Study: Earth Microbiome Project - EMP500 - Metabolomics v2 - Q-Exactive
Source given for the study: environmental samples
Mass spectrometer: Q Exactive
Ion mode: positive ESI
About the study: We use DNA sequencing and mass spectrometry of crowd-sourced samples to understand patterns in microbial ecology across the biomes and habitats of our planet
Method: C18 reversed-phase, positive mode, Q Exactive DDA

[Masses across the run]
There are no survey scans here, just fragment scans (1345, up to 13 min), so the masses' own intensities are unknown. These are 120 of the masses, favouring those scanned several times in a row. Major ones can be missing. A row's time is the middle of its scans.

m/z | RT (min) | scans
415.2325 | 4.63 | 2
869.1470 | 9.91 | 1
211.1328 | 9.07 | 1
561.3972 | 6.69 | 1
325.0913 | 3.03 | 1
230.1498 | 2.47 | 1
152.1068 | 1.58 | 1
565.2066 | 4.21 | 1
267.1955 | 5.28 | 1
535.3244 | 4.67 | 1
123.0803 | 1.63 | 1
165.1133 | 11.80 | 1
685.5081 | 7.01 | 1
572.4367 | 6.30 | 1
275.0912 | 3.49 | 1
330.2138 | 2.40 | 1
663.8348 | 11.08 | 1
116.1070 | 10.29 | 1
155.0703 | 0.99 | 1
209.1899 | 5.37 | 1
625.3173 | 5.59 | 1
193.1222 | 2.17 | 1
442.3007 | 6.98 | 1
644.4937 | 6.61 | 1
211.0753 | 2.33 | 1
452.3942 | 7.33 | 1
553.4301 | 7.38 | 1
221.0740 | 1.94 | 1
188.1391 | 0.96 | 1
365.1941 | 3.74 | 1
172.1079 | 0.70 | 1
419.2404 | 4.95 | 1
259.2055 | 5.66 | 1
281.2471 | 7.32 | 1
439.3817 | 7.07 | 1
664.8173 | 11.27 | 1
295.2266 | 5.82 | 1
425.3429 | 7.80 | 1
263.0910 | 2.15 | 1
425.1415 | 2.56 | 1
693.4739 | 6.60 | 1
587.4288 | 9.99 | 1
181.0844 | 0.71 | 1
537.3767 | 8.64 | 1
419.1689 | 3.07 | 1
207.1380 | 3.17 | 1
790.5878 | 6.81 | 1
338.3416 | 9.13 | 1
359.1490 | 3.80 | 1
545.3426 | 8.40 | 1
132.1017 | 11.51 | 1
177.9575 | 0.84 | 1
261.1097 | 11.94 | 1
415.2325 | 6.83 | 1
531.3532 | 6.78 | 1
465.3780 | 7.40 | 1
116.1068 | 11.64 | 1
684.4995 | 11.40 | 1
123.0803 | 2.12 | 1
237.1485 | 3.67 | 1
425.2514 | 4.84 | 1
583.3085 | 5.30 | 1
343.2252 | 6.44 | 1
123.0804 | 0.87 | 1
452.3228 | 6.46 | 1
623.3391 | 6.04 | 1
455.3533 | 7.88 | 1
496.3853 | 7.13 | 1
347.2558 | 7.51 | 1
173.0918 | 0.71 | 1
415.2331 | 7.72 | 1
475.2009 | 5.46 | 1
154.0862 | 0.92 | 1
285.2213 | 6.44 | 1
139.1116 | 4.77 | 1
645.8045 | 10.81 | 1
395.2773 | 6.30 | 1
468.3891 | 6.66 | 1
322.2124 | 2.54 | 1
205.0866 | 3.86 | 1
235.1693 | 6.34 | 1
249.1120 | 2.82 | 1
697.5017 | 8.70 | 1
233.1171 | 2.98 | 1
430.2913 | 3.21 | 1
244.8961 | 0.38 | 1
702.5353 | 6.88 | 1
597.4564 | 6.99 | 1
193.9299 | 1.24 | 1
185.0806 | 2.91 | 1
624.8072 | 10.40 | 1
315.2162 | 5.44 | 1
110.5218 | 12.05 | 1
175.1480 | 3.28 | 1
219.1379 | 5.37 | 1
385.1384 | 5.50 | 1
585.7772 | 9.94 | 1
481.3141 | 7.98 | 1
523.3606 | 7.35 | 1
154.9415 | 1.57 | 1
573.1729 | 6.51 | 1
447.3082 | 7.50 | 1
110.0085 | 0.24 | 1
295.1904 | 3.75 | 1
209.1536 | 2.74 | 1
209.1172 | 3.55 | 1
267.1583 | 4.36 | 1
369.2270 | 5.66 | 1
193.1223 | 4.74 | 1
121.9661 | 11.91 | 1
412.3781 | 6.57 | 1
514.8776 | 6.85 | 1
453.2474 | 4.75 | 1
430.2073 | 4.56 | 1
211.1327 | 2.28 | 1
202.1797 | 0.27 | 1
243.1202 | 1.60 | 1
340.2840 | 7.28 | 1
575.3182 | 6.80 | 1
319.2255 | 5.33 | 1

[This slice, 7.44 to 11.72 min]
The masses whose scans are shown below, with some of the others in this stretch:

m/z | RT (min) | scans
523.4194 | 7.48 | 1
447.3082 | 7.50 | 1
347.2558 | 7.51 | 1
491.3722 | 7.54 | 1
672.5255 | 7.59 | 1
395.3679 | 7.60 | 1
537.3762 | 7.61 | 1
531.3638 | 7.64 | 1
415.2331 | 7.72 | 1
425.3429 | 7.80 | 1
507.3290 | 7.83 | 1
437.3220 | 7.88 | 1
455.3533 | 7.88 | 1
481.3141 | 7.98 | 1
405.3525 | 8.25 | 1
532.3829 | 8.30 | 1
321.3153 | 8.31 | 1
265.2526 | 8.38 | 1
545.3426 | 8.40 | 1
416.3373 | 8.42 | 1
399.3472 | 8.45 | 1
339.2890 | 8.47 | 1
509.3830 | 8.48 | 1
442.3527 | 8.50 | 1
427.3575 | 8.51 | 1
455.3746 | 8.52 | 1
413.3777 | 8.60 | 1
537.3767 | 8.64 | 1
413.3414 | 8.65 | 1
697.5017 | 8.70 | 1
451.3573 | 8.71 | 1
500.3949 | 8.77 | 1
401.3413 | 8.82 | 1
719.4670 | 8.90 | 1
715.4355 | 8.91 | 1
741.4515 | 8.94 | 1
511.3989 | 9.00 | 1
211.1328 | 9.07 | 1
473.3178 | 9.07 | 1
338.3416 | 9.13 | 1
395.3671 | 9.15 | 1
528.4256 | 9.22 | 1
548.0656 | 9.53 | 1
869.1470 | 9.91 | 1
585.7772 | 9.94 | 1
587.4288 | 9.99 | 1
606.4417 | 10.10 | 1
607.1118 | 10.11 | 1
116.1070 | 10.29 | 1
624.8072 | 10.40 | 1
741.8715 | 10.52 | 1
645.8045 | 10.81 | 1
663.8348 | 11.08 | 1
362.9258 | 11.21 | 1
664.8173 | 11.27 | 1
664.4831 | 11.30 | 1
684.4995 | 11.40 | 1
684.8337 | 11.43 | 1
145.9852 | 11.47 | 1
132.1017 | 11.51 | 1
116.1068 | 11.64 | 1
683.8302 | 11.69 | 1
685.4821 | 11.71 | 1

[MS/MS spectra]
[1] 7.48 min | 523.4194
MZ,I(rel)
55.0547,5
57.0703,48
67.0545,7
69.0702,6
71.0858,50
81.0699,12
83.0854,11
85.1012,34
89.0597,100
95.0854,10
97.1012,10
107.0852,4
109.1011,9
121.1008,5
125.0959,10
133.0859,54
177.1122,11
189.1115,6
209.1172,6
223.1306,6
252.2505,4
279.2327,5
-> Ion formula C28H59O8+; adduct and structure open. Likely class: Organooxygen compounds.
Annotated peaks:
- 279.2327 C18H31O2+
- 209.1172 C12H17O3+
- 189.1115 C9H17O4+
- 125.0959 C8H13O+
- 121.1008 C9H13+
- 109.1011 C8H13+
- 107.0852 C8H11+
- 97.1012 C7H13+
- 95.0854 C7H11+
- 85.1012 C6H13+
- 83.0854 C6H11+
- 81.0699 C6H9+
- 71.0858 C5H11+
- 69.0702 C5H9+
- 67.0545 C5H7+
- 57.0703 C4H9+
- 55.0547 C4H7+

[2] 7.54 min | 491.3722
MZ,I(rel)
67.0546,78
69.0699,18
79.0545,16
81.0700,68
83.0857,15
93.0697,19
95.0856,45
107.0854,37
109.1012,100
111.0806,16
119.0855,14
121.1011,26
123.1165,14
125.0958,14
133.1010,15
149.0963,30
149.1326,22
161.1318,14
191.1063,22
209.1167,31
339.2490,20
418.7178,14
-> Ion formula C30H51O5+; adduct and structure open.
Annotated peaks:
- 209.1167 C12H17O3+
- 191.1063 C12H15O2+
- 161.1318 C12H17+
- 149.1326 C11H17+
- 149.0963 C10H13O+
- 133.1010 C10H13+
- 125.0958 C8H13O+
- 123.1165 C9H15+
- 121.1011 C9H13+
- 119.0855 C9H11+
- 111.0806 C7H11O+
- 109.1012 C8H13+
- 107.0854 C8H11+
- 95.0856 C7H11+
- 93.0697 C7H9+
- 83.0857 C6H11+
- 81.0700 C6H9+
- 79.0545 C6H7+
- 69.0699 C5H9+
- 67.0546 C5H7+

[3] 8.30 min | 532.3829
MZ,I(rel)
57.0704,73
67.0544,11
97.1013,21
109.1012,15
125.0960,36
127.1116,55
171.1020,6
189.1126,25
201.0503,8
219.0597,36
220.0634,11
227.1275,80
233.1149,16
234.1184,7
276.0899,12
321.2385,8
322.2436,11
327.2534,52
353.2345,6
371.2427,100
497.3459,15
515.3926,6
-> Ion formula probably C28H54NO8+.
Annotated peaks:
- 497.3459 C28H49O7+ (loss of H2O + NH3)
- 371.2427 C20H35O6+ (loss of C8H19NO2)
- 327.2534 C19H35O4+
- 227.1275 C12H19O4+
- 189.1126 C9H17O4+
- 171.1020 C9H15O3+
- 127.1116 C8H15O+
- 125.0960 C8H13O+
- 109.1012 C8H13+
- 97.1013 C7H13+
- 67.0544 C5H7+
- 57.0704 C4H9+

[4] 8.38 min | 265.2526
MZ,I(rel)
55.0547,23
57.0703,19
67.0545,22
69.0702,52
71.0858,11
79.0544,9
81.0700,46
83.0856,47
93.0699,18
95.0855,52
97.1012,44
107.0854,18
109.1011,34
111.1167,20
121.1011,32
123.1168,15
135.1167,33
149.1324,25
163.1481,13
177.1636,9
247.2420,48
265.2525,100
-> Ion formula C18H33O+; adduct and structure open. Likely class: Fatty Acyls.
Annotated peaks:
- 265.2525 C18H33O+ precursor
- 247.2420 C18H31+ (loss of H2O)
- 177.1636 C13H21+ (loss of C5H12O)
- 163.1481 C12H19+ (loss of C6H14O)
- 149.1324 C11H17+ (loss of C7H16O)
- 135.1167 C10H15+ (loss of C8H18O)
- 123.1168 C9H15+ (loss of C9H18O)
- 121.1011 C9H13+ (loss of C9H20O)
- 111.1167 C8H15+ (loss of C10H18O)
- 109.1011 C8H13+ (loss of C10H20O)
- 107.0854 C8H11+ (loss of C10H22O)
- 97.1012 C7H13+ (loss of C11H20O)
- 95.0855 C7H11+ (loss of C11H22O)
- 93.0699 C7H9+ (loss of C11H24O)
- 83.0856 C6H11+ (loss of C12H22O)
- 81.0700 C6H9+ (loss of C12H24O)
- 79.0544 C6H7+ (loss of C12H26O)
- 71.0858 C5H11+ (loss of C13H22O)
- 69.0702 C5H9+ (loss of C13H24O)
- 67.0545 C5H7+ (loss of C13H26O)
- 57.0703 C4H9+
- 55.0547 C4H7+

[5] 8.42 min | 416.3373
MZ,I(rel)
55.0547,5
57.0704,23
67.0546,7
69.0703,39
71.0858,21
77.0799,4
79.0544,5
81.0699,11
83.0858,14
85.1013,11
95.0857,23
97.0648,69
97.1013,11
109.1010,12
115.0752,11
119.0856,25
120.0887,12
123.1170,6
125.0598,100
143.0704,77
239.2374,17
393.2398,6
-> Likely formula C23H42O5 ([M+NH4]+, ion C23H46NO5+).
Annotated peaks:
- 239.2374 C16H31O+ (loss of C7H15NO4)
- 143.0704 C7H11O3+
- 125.0598 C7H9O2+
- 123.1170 C9H15+
- 119.0856 C9H11+
- 115.0752 C6H11O2+
- 109.1010 C8H13+
- 97.1013 C7H13+
- 97.0648 C6H9O+
- 95.0857 C7H11+
- 85.1013 C6H13+
- 83.0858 C6H11+
- 81.0699 C6H9+
- 79.0544 C6H7+
- 71.0858 C5H11+
- 69.0703 C5H9+
- 67.0546 C5H7+
- 57.0704 C4H9+
- 55.0547 C4H7+

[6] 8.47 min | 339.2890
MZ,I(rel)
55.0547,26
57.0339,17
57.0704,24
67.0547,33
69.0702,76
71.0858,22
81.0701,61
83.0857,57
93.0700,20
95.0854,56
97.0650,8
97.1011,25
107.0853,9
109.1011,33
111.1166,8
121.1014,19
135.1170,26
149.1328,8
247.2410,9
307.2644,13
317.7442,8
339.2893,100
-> Likely formula C21H40O4 ([M+H-H2O]+, ion C21H39O3+).
Annotated peaks:
- 339.2893 C21H39O3+ precursor
- 247.2410 C18H31+ (loss of C3H8O3)
- 149.1328 C11H17+ (loss of C10H22O3)
- 135.1170 C10H15+
- 121.1014 C9H13+
- 111.1166 C8H15+
- 109.1011 C8H13+
- 107.0853 C8H11+
- 97.1011 C7H13+
- 97.0650 C6H9O+
- 95.0854 C7H11+
- 93.0700 C7H9+
- 83.0857 C6H11+
- 81.0701 C6H9+
- 71.0858 C5H11+
- 69.0702 C5H9+
- 67.0547 C5H7+
- 57.0704 C4H9+
- 57.0339 C3H5O+
- 55.0547 C4H7+

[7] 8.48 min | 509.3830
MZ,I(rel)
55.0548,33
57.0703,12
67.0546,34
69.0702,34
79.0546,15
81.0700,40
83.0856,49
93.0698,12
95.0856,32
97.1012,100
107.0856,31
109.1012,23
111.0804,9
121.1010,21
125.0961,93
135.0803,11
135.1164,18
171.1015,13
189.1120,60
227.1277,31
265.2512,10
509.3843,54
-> Ion formula probably C30H53O6+.
Annotated peaks:
- 509.3843 C30H53O6+ precursor
- 227.1277 C12H19O4+
- 189.1120 C9H17O4+
- 171.1015 C9H15O3+
- 135.1164 C10H15+
- 135.0803 C9H11O+
- 125.0961 C8H13O+
- 121.1010 C9H13+
- 111.0804 C7H11O+
- 109.1012 C8H13+
- 107.0856 C8H11+
- 97.1012 C7H13+
- 95.0856 C7H11+
- 93.0698 C7H9+
- 83.0856 C6H11+
- 81.0700 C6H9+
- 79.0546 C6H7+
- 69.0702 C5H9+
- 67.0546 C5H7+
- 57.0703 C4H9+
- 55.0548 C4H7+

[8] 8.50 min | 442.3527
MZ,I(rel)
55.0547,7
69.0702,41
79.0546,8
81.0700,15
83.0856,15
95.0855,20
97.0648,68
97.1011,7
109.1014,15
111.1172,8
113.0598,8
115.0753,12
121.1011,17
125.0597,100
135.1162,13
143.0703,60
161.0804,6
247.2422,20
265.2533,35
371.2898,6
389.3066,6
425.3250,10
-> Ion formula C25H48NO5+; adduct and structure open.
Annotated peaks:
- 425.3250 C25H45O5+ (loss of NH3)
- 265.2533 C18H33O+ (loss of C7H15NO4)
- 247.2422 C18H31+ (loss of C7H17NO5)
- 161.0804 C7H13O4+
- 143.0703 C7H11O3+
- 135.1162 C10H15+
- 125.0597 C7H9O2+
- 121.1011 C9H13+
- 115.0753 C6H11O2+
- 113.0598 C6H9O2+
- 111.1172 C8H15+
- 109.1014 C8H13+
- 97.1011 C7H13+
- 97.0648 C6H9O+
- 95.0855 C7H11+
- 83.0856 C6H11+
- 81.0700 C6H9+
- 79.0546 C6H7+
- 69.0702 C5H9+
- 55.0547 C4H7+

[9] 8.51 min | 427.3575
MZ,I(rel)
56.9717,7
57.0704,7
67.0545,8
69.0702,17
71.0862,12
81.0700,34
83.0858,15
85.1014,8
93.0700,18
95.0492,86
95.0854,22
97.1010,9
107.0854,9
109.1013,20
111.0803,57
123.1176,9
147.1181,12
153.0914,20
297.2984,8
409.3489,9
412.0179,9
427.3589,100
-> Ion formula probably C29H47O2+.
Annotated peaks:
- 427.3589 C29H47O2+ precursor
- 153.0914 C9H13O2+
- 123.1176 C9H15+
- 111.0803 C7H11O+
- 109.1013 C8H13+
- 107.0854 C8H11+
- 97.1010 C7H13+
- 95.0854 C7H11+
- 95.0492 C6H7O+
- 93.0700 C7H9+
- 85.1014 C6H13+
- 83.0858 C6H11+
- 81.0700 C6H9+
- 71.0862 C5H11+
- 69.0702 C5H9+
- 67.0545 C5H7+
- 57.0704 C4H9+

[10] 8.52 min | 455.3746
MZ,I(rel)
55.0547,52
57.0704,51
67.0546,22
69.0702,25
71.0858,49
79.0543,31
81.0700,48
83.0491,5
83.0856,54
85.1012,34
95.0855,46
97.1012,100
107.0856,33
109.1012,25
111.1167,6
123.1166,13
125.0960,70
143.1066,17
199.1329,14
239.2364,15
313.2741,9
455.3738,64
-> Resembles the [M+H]+ spectrum of Bis(2-ethylhexyl) nonanedioate (CCCCC(CC)COC(=O)CCCCCCCC(=O)OCC(CC)CCCC, m/z 413.3625); the precursor differs by +C2H2O. Formula C27H50O5, [M+H]+. Treat the relationship as a lead only.
Annotated peaks:
- 455.3738 C27H51O5+ precursor
- 143.1066 C8H15O2+
- 125.0960 C8H13O+
- 107.0856 C8H11+
- 97.1012 C7H13+
- 83.0856 C6H11+
- 83.0491 C5H7O+
- 81.0700 C6H9+
- 79.0543 C6H7+
- 71.0858 C5H11+
- 69.0702 C5H9+
- 67.0546 C5H7+
- 57.0704 C4H9+
- 55.0547 C4H7+

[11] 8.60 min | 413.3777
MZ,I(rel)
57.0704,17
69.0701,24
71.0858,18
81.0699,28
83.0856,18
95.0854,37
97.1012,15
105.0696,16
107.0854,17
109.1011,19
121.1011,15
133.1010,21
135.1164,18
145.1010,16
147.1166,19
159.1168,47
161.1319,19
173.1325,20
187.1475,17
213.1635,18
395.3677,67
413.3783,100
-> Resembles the [M+H-H2O]+ spectrum of 7alpha-Hydroxycholesterol (CC(C)CCCC(C)C1CCC2C3C(O)C=C4CC(O)CCC4(C)C3CCC12C, m/z 385.3465); the precursor differs by +C2H4. Ion formula C29H49O+.
Annotated peaks:
- 413.3783 C29H49O+ precursor
- 395.3677 C29H47+ (loss of H2O)
- 213.1635 C16H21+
- 187.1475 C14H19+
- 173.1325 C13H17+
- 161.1319 C12H17+
- 159.1168 C12H15+
- 147.1166 C11H15+
- 145.1010 C11H13+
- 135.1164 C10H15+
- 133.1010 C10H13+
- 121.1011 C9H13+
- 109.1011 C8H13+
- 107.0854 C8H11+
- 105.0696 C8H9+
- 97.1012 C7H13+
- 95.0854 C7H11+
- 83.0856 C6H11+
- 81.0699 C6H9+
- 71.0858 C5H11+
- 69.0701 C5H9+
- 57.0704 C4H9+

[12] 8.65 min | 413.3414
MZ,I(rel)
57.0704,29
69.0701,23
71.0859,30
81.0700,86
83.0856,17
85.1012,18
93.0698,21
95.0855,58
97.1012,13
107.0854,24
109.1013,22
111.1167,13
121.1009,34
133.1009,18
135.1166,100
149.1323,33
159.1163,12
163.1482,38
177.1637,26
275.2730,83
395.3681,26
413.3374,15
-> Ion formula C28H45O2+; adduct and structure open.
Annotated peaks:
- 413.3374 C28H45O2+ precursor
- 275.2730 C20H35+ (loss of C8H10O2)
- 177.1637 C13H21+
- 163.1482 C12H19+
- 159.1163 C12H15+
- 149.1323 C11H17+
- 135.1166 C10H15+
- 133.1009 C10H13+
- 121.1009 C9H13+
- 111.1167 C8H15+
- 109.1013 C8H13+
- 107.0854 C8H11+
- 97.1012 C7H13+
- 95.0855 C7H11+
- 93.0698 C7H9+
- 85.1012 C6H13+
- 83.0856 C6H11+
- 81.0700 C6H9+
- 71.0859 C5H11+
- 69.0701 C5H9+
- 57.0704 C4H9+

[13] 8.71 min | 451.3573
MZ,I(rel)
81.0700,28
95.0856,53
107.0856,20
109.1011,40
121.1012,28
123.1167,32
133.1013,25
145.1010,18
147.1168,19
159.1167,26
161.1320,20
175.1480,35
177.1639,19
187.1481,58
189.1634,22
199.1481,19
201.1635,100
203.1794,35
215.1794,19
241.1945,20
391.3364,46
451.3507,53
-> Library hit: methyl betulonate; C31H48O3; [M+H-H2O]+; C12CCC3C4C(C(=C)C)CCC4(C(=O)OC)CCC3(C)C1(C)CCC1C(C)(C)C(=O)CCC12C.
Annotated peaks:
- 391.3364 C29H43+ (loss of C2H4O2)
- 241.1945 C18H25+
- 215.1794 C16H23+
- 203.1794 C15H23+
- 201.1635 C15H21+
- 199.1481 C15H19+
- 189.1634 C14H21+
- 187.1481 C14H19+
- 177.1639 C13H21+
- 175.1480 C13H19+
- 161.1320 C12H17+
- 159.1167 C12H15+
- 147.1168 C11H15+
- 145.1010 C11H13+
- 133.1013 C10H13+
- 123.1167 C9H15+
- 121.1012 C9H13+
- 109.1011 C8H13+
- 107.0856 C8H11+
- 95.0856 C7H11+
- 81.0700 C6H9+

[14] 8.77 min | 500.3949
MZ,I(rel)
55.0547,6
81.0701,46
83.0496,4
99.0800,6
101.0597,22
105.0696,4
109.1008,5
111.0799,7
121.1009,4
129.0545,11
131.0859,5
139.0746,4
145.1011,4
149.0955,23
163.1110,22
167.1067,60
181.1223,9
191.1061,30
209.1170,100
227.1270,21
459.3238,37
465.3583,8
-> Likely formula C28H50O6 ([M+NH4]+, ion C28H54NO6+).
Annotated peaks:
- 465.3583 C28H49O5+ (loss of H2O + NH3)
- 227.1270 C12H19O4+
- 209.1170 C12H17O3+
- 191.1061 C12H15O2+
- 181.1223 C11H17O2+
- 167.1067 C10H15O2+
- 163.1110 C11H15O+
- 149.0955 C10H13O+
- 145.1011 C11H13+
- 139.0746 C8H11O2+
- 131.0859 C10H11+
- 129.0545 C6H9O3+
- 121.1009 C9H13+
- 111.0799 C7H11O+
- 109.1008 C8H13+
- 105.0696 C8H9+
- 101.0597 C5H9O2+
- 99.0800 C6H11O+
- 83.0496 C5H7O+
- 81.0701 C6H9+
- 55.0547 C4H7+

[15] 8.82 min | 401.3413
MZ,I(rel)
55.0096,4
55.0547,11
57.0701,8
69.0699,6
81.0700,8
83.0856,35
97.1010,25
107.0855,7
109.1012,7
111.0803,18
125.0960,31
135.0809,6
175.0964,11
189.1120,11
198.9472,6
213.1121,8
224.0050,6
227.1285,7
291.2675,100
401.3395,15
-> Ion formula C27H45O2+; adduct and structure open.
Annotated peaks:
- 401.3395 C27H45O2+ precursor
- 291.2675 C20H35O+ (loss of C7H10O)
- 135.0809 C9H11O+
- 125.0960 C8H13O+
- 111.0803 C7H11O+
- 109.1012 C8H13+
- 107.0855 C8H11+
- 97.1010 C7H13+
- 83.0856 C6H11+
- 81.0700 C6H9+
- 69.0699 C5H9+
- 57.0701 C4H9+
- 55.0547 C4H7+

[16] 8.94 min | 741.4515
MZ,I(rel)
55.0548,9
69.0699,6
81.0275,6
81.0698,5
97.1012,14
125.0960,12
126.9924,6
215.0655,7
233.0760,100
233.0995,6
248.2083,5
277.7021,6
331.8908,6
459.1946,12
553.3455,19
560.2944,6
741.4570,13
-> Low-mass fragments fit 125.0960 C8H13O+, 97.1012 C7H13+, 69.0699 C5H9+. No confident formula. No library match.

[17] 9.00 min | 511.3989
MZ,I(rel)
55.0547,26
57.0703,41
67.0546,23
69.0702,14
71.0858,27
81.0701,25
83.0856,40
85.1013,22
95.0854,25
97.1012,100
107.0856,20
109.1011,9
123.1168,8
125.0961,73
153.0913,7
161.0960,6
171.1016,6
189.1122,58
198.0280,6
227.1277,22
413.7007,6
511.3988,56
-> Ion formula probably C30H55O6+.
Annotated peaks:
- 511.3988 C30H55O6+ precursor
- 227.1277 C12H19O4+
- 189.1122 C9H17O4+
- 171.1016 C9H15O3+
- 161.0960 C11H13O+
- 153.0913 C9H13O2+
- 125.0961 C8H13O+
- 123.1168 C9H15+
- 109.1011 C8H13+
- 107.0856 C8H11+
- 97.1012 C7H13+
- 95.0854 C7H11+
- 85.1013 C6H13+
- 83.0856 C6H11+
- 81.0701 C6H9+
- 71.0858 C5H11+
- 69.0702 C5H9+
- 67.0546 C5H7+
- 57.0703 C4H9+
- 55.0547 C4H7+

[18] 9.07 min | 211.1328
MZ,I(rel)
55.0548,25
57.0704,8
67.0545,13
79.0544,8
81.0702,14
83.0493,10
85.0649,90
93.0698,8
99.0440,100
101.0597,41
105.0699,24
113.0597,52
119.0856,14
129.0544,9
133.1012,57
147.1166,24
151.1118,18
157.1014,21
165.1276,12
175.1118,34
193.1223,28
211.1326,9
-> Ion formula C12H19O3+; adduct and structure open.
Annotated peaks:
- 211.1326 C12H19O3+ precursor
- 193.1223 C12H17O2+ (loss of H2O)
- 175.1118 C12H15O+ (loss of 2 H2O)
- 165.1276 C11H17O+ (loss of CH2O2)
- 157.1014 C12H13+ (loss of 3 H2O)
- 151.1118 C10H15O+ (loss of C2H4O2)
- 147.1166 C11H15+ (loss of CH2O2 + H2O)
- 133.1012 C10H13+ (loss of C2H6O3)
- 129.0544 C6H9O3+ (loss of C6H10)
- 119.0856 C9H11+ (loss of C3H8O3)
- 113.0597 C6H9O2+ (loss of C6H10O)
- 105.0699 C8H9+ (loss of C4H10O3)
- 101.0597 C5H9O2+ (loss of C7H10O)
- 99.0440 C5H7O2+ (loss of C7H12O)
- 93.0698 C7H9+ (loss of C5H10O3)
- 85.0649 C5H9O+ (loss of C7H10O2)
- 83.0493 C5H7O+ (loss of C7H12O2)
- 81.0702 C6H9+ (loss of C6H10O3)
- 79.0544 C6H7+ (loss of C6H12O3)
- 67.0545 C5H7+ (loss of C7H12O3)
- 57.0704 C4H9+ (loss of C8H10O3)
- 55.0548 C4H7+ (loss of C8H12O3)

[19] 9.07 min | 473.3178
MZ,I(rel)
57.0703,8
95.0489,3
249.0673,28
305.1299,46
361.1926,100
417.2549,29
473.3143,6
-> Likely formula C29H45O3P ([M+H]+, ion C29H46O3P+).
Ranked candidates for C29H45O3P [M+H]+:
- 25% CC(C)(C)c1ccc(OP(C)(=O)Oc2ccc(C(C)(C)C)cc2C(C)(C)C)c(C(C)(C)C)c1
- 14% bis(2,4-ditert-butylphenyl) methyl phosphite, COP(Oc1ccc(C(C)(C)C)cc1C(C)(C)C)Oc1ccc(C(C)(C)C)cc1C(C)(C)C
- 11% Cc1cc(C(C)(C)C)c(OP(O)Oc2ccc(C(C)(C)C)cc2C(C)(C)C)c(C(C)(C)C)c1
- 50% other
Annotated peaks:
- 473.3143 C29H46O3P+ precursor
- 417.2549 C25H38O3P+ (loss of C4H8)
- 361.1926 C21H30O3P+ (loss of C8H16)
- 305.1299 C17H22O3P+ (loss of C12H24)
- 249.0673 C13H14O3P+
- 57.0703 C4H9+

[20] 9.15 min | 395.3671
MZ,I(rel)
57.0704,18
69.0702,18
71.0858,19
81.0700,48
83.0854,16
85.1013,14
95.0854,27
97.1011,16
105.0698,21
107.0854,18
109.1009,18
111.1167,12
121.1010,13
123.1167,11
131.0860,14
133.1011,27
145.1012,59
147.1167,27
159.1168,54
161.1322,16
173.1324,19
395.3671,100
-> Ion formula C29H47+; adduct and structure open. Likely class: Steroids and steroid derivatives.
Annotated peaks:
- 395.3671 C29H47+ precursor
- 173.1324 C13H17+
- 161.1322 C12H17+
- 159.1168 C12H15+
- 147.1167 C11H15+
- 145.1012 C11H13+
- 133.1011 C10H13+
- 131.0860 C10H11+
- 123.1167 C9H15+
- 121.1010 C9H13+
- 111.1167 C8H15+
- 109.1009 C8H13+
- 107.0854 C8H11+
- 105.0698 C8H9+
- 97.1011 C7H13+
- 95.0854 C7H11+
- 85.1013 C6H13+
- 83.0854 C6H11+
- 81.0700 C6H9+
- 71.0858 C5H11+
- 69.0702 C5H9+
- 57.0704 C4H9+

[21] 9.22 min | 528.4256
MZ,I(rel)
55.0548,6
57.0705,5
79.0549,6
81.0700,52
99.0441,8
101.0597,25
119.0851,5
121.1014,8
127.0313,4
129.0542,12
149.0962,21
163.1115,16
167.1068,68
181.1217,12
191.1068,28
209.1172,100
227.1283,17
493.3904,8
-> Ion formula C30H58NO6+; adduct and structure open.
Annotated peaks:
- 227.1283 C12H19O4+
- 209.1172 C12H17O3+
- 191.1068 C12H15O2+
- 181.1217 C11H17O2+
- 167.1068 C10H15O2+
- 163.1115 C11H15O+
- 149.0962 C10H13O+
- 129.0542 C6H9O3+
- 121.1014 C9H13+
- 119.0851 C9H11+
- 101.0597 C5H9O2+
- 99.0441 C5H7O2+
- 81.0700 C6H9+
- 79.0549 C6H7+
- 57.0705 C4H9+
- 55.0548 C4H7+

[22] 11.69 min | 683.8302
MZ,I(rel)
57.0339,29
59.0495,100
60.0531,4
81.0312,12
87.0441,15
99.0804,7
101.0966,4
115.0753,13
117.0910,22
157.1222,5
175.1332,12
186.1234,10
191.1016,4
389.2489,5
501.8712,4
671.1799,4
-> Low-mass fragments fit 157.1222 C9H17O2+, 117.0910 C6H13O2+, 115.0753 C6H11O2+, 99.0804 C6H11O+, 87.0441 C4H7O2+, 59.0495 C3H7O+, 57.0339 C3H5O+. No confident formula. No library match.

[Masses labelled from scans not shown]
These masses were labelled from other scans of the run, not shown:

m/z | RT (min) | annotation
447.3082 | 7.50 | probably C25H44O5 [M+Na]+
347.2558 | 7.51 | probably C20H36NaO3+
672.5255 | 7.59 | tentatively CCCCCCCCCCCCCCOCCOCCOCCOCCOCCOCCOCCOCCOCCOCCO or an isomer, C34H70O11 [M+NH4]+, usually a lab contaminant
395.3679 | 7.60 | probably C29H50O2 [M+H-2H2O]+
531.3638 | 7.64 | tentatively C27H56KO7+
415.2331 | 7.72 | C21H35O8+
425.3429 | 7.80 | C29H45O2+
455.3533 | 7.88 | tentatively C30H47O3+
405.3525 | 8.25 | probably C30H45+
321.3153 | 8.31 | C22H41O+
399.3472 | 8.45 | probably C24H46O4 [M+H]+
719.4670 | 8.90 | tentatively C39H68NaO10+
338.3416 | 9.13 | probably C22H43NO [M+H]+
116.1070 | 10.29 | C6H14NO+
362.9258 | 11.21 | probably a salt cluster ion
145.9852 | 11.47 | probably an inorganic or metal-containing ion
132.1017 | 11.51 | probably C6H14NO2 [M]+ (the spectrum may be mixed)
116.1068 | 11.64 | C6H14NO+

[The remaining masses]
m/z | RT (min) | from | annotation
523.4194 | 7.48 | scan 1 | C28H59O8+, in a PEG-type series, so probably a contaminant
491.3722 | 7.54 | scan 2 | C30H51O5+
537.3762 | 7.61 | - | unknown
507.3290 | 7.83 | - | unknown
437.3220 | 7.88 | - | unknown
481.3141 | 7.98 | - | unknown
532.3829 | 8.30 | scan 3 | tentatively C28H54NO8+
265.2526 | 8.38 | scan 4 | C18H33O+
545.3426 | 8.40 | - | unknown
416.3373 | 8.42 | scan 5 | probably C23H42O5 [M+NH4]+
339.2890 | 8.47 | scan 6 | probably C21H40O4 [M+H-H2O]+
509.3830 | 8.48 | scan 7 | tentatively C30H53O6+
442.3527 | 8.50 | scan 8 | C25H48NO5+
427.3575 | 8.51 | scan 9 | tentatively C29H47O2+
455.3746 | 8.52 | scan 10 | probably C27H50O5 [M+H]+
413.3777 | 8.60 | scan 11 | C29H49O+
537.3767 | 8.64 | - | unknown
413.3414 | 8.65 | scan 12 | C28H45O2+
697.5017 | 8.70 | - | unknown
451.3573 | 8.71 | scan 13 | putatively methyl betulonate, C31H48O3 [M+H-H2O]+
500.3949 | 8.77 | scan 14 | probably C28H50O6 [M+NH4]+
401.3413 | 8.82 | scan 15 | C27H45O2+
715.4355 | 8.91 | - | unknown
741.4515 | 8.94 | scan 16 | unknown
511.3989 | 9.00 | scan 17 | tentatively C30H55O6+
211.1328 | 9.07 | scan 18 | C12H19O3+
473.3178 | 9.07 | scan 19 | probably C29H45O3P [M+H]+
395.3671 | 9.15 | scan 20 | C29H47+
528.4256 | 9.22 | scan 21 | C30H58NO6+
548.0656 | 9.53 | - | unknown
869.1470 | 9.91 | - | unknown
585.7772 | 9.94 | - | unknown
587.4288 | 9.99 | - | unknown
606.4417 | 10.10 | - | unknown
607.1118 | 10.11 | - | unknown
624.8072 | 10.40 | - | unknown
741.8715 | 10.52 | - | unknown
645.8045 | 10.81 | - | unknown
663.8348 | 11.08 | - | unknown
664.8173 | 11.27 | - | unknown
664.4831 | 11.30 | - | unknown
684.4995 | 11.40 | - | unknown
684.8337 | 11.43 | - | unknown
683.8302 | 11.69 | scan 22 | unknown
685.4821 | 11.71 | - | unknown